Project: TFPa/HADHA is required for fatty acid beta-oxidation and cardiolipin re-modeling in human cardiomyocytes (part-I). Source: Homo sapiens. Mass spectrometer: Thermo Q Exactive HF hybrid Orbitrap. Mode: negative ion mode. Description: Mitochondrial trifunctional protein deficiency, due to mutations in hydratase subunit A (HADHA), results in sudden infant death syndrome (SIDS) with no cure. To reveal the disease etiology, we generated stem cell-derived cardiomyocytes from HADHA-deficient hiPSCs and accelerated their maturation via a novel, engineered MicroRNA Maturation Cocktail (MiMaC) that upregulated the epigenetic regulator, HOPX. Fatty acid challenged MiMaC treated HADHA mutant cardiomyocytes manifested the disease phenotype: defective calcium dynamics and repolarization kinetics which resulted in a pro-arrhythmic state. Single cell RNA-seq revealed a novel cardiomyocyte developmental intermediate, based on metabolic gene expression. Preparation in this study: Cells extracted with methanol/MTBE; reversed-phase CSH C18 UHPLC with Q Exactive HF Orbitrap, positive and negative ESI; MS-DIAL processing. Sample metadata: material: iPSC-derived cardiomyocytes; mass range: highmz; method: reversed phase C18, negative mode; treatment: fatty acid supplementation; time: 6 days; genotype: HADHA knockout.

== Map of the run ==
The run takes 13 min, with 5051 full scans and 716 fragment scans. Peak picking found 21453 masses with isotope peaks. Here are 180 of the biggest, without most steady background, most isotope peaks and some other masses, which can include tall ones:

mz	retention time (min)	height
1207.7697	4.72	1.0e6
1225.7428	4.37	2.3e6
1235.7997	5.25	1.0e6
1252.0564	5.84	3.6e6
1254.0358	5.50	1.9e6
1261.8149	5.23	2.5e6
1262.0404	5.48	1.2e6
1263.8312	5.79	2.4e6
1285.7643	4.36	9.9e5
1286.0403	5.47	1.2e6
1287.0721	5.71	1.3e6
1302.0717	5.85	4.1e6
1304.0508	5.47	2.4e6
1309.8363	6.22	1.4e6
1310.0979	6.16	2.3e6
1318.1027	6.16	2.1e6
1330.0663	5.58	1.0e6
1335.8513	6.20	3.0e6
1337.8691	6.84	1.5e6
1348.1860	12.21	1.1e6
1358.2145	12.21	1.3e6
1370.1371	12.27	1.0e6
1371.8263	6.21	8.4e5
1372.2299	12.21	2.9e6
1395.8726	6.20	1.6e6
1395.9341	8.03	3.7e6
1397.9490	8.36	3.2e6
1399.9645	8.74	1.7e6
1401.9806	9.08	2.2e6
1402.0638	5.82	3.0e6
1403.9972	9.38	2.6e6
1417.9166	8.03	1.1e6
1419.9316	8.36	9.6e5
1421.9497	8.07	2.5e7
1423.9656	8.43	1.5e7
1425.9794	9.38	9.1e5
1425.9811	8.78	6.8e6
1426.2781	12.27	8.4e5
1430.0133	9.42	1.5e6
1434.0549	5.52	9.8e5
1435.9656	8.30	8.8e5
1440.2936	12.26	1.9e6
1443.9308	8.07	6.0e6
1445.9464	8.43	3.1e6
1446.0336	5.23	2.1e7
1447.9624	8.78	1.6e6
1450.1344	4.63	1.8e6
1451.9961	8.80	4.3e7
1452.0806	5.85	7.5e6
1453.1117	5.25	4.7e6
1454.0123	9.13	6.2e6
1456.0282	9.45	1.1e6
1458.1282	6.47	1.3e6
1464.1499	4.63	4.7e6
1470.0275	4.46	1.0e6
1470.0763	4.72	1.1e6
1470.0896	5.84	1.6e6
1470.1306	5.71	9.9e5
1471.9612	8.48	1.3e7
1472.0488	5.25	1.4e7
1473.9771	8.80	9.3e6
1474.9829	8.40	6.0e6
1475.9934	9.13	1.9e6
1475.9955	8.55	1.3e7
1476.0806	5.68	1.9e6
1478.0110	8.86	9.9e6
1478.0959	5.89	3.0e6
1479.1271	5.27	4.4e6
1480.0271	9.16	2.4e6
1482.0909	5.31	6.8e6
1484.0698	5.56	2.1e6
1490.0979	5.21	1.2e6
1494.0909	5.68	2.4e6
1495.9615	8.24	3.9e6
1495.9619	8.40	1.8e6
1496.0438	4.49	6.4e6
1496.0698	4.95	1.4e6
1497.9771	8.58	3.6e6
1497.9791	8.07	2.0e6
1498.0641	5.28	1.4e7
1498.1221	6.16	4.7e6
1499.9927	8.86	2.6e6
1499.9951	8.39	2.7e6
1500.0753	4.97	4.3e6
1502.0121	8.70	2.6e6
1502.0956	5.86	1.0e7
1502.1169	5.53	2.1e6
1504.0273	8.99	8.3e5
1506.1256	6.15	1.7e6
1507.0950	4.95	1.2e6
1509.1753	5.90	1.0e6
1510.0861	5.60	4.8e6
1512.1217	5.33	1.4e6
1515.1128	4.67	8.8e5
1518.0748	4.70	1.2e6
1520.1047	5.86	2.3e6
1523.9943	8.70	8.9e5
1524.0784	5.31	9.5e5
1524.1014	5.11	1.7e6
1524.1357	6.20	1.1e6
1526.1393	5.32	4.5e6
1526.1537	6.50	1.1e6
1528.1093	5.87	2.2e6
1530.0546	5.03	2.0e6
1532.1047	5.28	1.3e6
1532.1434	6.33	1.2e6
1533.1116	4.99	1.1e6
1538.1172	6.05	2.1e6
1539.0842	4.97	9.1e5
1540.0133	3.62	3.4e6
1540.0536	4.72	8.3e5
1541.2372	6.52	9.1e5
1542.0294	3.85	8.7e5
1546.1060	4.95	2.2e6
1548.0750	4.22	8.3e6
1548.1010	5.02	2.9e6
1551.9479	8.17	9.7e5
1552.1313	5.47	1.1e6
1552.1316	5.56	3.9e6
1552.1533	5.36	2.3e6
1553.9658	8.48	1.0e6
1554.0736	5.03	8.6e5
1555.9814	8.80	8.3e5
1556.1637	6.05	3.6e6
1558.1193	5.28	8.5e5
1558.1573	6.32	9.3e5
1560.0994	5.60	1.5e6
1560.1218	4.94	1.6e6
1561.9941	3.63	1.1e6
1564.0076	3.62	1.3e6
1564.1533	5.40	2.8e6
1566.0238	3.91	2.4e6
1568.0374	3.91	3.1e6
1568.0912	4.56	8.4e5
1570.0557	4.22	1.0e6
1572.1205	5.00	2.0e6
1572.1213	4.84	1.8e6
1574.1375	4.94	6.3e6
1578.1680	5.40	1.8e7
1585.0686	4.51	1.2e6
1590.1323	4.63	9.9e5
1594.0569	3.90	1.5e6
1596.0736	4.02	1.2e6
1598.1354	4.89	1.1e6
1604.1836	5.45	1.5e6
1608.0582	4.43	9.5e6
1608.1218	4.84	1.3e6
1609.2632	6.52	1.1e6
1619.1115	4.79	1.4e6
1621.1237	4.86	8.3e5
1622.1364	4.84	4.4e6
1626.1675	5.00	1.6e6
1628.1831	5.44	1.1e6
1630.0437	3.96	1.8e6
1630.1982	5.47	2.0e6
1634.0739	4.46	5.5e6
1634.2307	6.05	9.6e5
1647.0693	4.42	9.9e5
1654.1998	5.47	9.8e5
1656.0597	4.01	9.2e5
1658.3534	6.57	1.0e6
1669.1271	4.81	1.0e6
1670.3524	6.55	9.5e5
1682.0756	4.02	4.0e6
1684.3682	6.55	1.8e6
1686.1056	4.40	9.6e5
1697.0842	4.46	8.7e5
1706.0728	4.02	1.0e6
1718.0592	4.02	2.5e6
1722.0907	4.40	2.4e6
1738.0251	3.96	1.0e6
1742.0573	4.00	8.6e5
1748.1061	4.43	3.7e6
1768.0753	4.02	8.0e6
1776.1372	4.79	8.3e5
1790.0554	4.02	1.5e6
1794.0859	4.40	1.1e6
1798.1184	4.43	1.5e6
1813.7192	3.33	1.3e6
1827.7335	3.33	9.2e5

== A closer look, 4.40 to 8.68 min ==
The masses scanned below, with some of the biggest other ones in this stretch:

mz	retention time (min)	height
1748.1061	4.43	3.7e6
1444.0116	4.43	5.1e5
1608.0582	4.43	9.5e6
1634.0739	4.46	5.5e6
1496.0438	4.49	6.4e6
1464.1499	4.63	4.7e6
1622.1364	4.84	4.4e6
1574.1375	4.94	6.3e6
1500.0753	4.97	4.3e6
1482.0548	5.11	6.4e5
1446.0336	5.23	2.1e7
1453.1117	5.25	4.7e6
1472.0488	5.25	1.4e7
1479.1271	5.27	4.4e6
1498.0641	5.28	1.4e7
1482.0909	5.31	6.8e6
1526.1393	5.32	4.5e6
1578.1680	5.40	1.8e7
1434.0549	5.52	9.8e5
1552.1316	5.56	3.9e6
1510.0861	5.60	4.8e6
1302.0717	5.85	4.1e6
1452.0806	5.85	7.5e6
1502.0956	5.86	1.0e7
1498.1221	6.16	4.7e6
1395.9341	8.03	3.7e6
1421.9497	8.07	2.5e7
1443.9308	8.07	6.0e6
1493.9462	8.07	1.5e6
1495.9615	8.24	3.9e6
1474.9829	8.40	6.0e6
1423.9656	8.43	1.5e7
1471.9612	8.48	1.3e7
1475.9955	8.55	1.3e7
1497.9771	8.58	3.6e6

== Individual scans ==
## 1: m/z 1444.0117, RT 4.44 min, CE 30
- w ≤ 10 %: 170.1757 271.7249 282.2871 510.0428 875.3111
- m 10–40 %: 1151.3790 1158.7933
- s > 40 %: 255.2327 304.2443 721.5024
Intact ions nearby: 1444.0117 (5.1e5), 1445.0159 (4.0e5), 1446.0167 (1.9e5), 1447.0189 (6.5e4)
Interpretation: The ion is C76H149O20P2-. This ion alone may not settle the call.
Fragment ions:
- 255.2327 = C16H31O2-

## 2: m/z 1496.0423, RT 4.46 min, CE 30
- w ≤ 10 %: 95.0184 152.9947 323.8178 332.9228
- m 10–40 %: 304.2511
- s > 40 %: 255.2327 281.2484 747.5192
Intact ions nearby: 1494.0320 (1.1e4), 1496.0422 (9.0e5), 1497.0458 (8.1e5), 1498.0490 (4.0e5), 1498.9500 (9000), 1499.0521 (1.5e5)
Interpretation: The ion is C80H153O20P2-. This ion alone may not settle the call.
Fragment ions:
- 255.2327 = C16H31O2-

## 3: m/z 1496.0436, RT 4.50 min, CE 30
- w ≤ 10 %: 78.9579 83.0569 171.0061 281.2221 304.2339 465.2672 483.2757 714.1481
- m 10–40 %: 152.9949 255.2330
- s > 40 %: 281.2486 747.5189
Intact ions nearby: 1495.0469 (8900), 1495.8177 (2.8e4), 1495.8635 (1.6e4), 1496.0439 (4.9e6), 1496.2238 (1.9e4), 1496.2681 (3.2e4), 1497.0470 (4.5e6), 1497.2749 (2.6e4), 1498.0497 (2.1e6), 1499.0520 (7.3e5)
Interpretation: The ion is C80H153O20P2-. This ion alone may not settle the call.
Fragment ions:
- 152.9949 = C3H6O5P-
- 255.2330 = C16H31O2-

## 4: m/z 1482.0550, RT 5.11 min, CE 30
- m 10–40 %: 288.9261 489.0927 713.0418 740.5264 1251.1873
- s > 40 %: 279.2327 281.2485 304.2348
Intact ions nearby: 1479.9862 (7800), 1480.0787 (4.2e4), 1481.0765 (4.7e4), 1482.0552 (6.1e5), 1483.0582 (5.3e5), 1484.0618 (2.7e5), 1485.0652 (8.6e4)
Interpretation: [2M-H]- of PE 36:3, C41H76NO8P. This ion alone may not settle the call.
Fragment ions:
- 279.2327 = C18H31O2-
- 288.9261 = C3H3N2O10P2-

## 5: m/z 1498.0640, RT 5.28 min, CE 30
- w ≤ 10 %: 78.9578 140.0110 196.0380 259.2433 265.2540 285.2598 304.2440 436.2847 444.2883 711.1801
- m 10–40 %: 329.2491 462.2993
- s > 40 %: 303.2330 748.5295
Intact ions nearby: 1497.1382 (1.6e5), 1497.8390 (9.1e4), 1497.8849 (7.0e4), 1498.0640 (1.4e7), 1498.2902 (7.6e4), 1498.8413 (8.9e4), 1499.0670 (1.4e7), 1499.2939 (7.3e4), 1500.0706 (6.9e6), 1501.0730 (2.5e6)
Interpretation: The ion is C86H151N2O14P2-. Class: Glycerophospholipids. This ion alone may not settle the call.
Fragment ions:
- 140.0110 = C2H7NO4P-
- 196.0380 = C5H11NO5P-
- 259.2433 = C19H31-
- 303.2330 = C20H31O2-
- 444.2883 = C23H43NO5P-

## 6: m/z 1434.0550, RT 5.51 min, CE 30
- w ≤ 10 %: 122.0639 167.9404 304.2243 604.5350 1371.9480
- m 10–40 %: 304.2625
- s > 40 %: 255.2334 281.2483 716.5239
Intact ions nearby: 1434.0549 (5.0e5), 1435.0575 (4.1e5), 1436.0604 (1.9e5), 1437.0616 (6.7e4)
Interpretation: The ion is C78H151N2O16P2-. This ion alone may not settle the call.
Fragment ions:
- 255.2334 = C16H31O2-

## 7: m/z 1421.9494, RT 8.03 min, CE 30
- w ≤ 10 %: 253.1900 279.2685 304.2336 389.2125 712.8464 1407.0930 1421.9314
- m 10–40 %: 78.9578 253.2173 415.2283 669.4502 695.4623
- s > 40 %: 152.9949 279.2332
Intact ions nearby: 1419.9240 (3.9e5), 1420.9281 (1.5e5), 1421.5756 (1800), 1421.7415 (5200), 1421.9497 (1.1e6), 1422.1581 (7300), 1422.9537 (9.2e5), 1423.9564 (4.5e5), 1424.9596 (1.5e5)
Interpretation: C79H139O17P2-; most likely C79H140O17P2 as [M-H]-. No structure assigned.
Fragment ions:
- 152.9949 = C3H6O5P-
- 253.2173 = C16H29O2-
- 279.2332 = C18H31O2-
- 415.2283 = C28H31O3-

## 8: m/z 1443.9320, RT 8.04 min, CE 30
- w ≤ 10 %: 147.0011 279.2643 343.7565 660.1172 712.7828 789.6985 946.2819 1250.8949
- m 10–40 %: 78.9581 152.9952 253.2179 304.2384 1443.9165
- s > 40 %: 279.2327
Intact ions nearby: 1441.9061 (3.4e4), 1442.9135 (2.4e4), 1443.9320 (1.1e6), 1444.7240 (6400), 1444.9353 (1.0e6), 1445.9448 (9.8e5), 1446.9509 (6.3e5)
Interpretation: Comes out with scan 7, and the two masses fit one molecule, C79H140O17P2, as [M-H]- there and [M+Na-2H]- here. So this ion is probably C79H138NaO17P2-.
Fragment ions:
- 78.9581 = O3P-
- 253.2179 = C16H29O2-
- 279.2327 = C18H31O2-
- 1443.9165 = C79H138NaO17P2- (precursor)

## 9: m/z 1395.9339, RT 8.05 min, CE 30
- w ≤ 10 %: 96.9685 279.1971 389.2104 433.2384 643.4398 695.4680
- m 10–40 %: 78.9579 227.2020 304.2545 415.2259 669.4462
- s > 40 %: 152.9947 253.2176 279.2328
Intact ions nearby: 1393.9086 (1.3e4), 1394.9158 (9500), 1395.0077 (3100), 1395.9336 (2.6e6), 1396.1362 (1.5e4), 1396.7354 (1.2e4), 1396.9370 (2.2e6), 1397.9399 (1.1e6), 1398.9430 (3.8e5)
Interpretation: Ion formula probably C77H137O17P2-.
Fragment ions:
- 227.2020 = C14H27O2-
- 253.2176 = C16H29O2-
- 279.2328 = C18H31O2-

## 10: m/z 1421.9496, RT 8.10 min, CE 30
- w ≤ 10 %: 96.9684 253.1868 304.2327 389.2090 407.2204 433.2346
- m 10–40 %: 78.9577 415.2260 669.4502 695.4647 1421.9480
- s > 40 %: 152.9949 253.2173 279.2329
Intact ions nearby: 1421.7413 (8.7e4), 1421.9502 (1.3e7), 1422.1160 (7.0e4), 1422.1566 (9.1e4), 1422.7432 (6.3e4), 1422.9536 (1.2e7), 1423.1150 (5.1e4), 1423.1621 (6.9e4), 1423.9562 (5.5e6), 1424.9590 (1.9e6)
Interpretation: C79H139O17P2-; most likely C79H140O17P2 as [M-H]-. No structure assigned. Class: Glycerophospholipids.
Fragment ions:
- 152.9949 = C3H6O5P-
- 253.2173 = C16H29O2-
- 279.2329 = C18H31O2-
- 389.2090 = C19H34O6P-
- 433.2346 = C21H38O7P-
- 1421.9480 = C79H139O17P2- (precursor)

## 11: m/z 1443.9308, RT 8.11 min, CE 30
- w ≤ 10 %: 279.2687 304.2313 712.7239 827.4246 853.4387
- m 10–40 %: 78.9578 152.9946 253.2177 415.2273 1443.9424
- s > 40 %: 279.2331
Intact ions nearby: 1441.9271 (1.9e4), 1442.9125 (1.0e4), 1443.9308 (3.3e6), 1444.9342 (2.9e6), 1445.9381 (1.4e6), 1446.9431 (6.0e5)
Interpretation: Comes out with scan 7, and the two masses fit one molecule, C79H140O17P2, as [M-H]- there and [M+Na-2H]- here. The ion is then C79H138NaO17P2-.
Fragment ions:
- 253.2177 = C16H29O2-
- 279.2331 = C18H31O2-
- 1443.9424 = C79H138NaO17P2- (precursor)

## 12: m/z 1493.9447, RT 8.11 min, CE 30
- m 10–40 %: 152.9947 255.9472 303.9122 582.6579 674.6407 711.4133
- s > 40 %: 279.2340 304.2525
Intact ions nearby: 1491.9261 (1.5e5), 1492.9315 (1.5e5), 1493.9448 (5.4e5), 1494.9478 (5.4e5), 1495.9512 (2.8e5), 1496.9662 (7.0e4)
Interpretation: Tentatively the lipid CL 74:10 (C83H142O17P2, [M+Na-2H]-). This ion alone may not settle the call.
Fragment ions:
- 279.2340 = C18H31O2-

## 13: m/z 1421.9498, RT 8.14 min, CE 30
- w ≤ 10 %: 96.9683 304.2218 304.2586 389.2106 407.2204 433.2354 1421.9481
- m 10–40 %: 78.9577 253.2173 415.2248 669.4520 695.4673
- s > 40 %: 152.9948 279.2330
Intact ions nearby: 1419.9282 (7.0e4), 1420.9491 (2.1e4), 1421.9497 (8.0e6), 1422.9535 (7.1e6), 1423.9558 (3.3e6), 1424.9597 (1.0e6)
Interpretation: C79H139O17P2-; most likely C79H140O17P2 as [M-H]-. No structure assigned. Class: Glycerophospholipids.
Fragment ions:
- 152.9948 = C3H6O5P-
- 253.2173 = C16H29O2-
- 279.2330 = C18H31O2-
- 415.2248 = C21H36O6P-
- 433.2354 = C21H38O7P-
- 1421.9481 = C79H139O17P2- (precursor)

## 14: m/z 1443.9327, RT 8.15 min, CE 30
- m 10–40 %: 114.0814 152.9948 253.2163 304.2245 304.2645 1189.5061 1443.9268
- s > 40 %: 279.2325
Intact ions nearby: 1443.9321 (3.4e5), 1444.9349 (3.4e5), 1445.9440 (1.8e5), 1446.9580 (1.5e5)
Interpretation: Comes out with scan 7, and the two masses fit one molecule, C79H140O17P2, as [M-H]- there and [M+Na-2H]- here. The ion is then C79H138NaO17P2-.
Fragment ions:
- 253.2163 = C16H29O2-
- 279.2325 = C18H31O2-
- 1443.9268 = C79H138NaO17P2- (precursor)

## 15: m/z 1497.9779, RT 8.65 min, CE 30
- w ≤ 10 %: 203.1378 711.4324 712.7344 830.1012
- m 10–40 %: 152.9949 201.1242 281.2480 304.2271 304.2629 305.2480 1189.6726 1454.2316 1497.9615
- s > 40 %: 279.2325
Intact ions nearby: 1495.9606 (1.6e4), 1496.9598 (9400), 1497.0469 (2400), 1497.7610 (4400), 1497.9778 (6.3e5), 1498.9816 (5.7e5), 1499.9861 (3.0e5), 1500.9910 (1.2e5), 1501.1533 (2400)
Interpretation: Tentatively the lipid CL 74:8 (C83H146O17P2, [M+Na-2H]-). This ion alone may not settle the call.
Fragment ions:
- 279.2325 = C18H31O2-
- 305.2480 = C20H33O2-
- 1497.9615 = C83H144NaO17P2- (precursor)

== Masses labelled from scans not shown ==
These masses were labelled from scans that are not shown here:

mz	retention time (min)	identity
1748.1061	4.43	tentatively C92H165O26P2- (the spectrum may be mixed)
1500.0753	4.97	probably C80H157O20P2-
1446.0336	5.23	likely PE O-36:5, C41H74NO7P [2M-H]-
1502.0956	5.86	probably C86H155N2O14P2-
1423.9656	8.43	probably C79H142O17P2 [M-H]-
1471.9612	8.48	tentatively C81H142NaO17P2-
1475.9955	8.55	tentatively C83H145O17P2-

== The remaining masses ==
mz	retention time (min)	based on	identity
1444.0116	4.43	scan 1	probably C76H149O20P2-
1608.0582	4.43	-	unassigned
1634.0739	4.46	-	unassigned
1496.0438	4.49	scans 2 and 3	probably C80H153O20P2-
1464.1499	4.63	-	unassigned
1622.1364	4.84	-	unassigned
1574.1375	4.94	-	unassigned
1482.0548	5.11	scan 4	likely PE 36:3, C41H76NO8P [2M-H]-
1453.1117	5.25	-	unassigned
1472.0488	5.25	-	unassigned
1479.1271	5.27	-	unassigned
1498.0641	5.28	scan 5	probably C86H151N2O14P2-
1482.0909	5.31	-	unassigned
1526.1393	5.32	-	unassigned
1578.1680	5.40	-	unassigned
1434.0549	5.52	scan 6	probably C78H151N2O16P2-
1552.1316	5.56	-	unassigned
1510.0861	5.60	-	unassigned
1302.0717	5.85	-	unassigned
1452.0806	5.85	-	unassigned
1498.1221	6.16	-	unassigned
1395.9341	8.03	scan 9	tentatively C77H137O17P2-
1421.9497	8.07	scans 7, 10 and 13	probably C79H140O17P2 [M-H]-
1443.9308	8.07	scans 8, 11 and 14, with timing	probably [M+Na-2H]- of the molecule that gives 1421.9497 (C79H140O17P2)
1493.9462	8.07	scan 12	tentatively CL 74:10, C83H142O17P2 [M+Na-2H]-
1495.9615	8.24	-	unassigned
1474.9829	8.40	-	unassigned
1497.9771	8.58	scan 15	tentatively CL 74:8, C83H146O17P2 [M+Na-2H]-

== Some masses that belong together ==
- At 8.07 min, 2 masses probably come from one molecule, C79H140O17P2: 1421.9497 [M-H]- and 1443.9308 [M+Na-2H]-.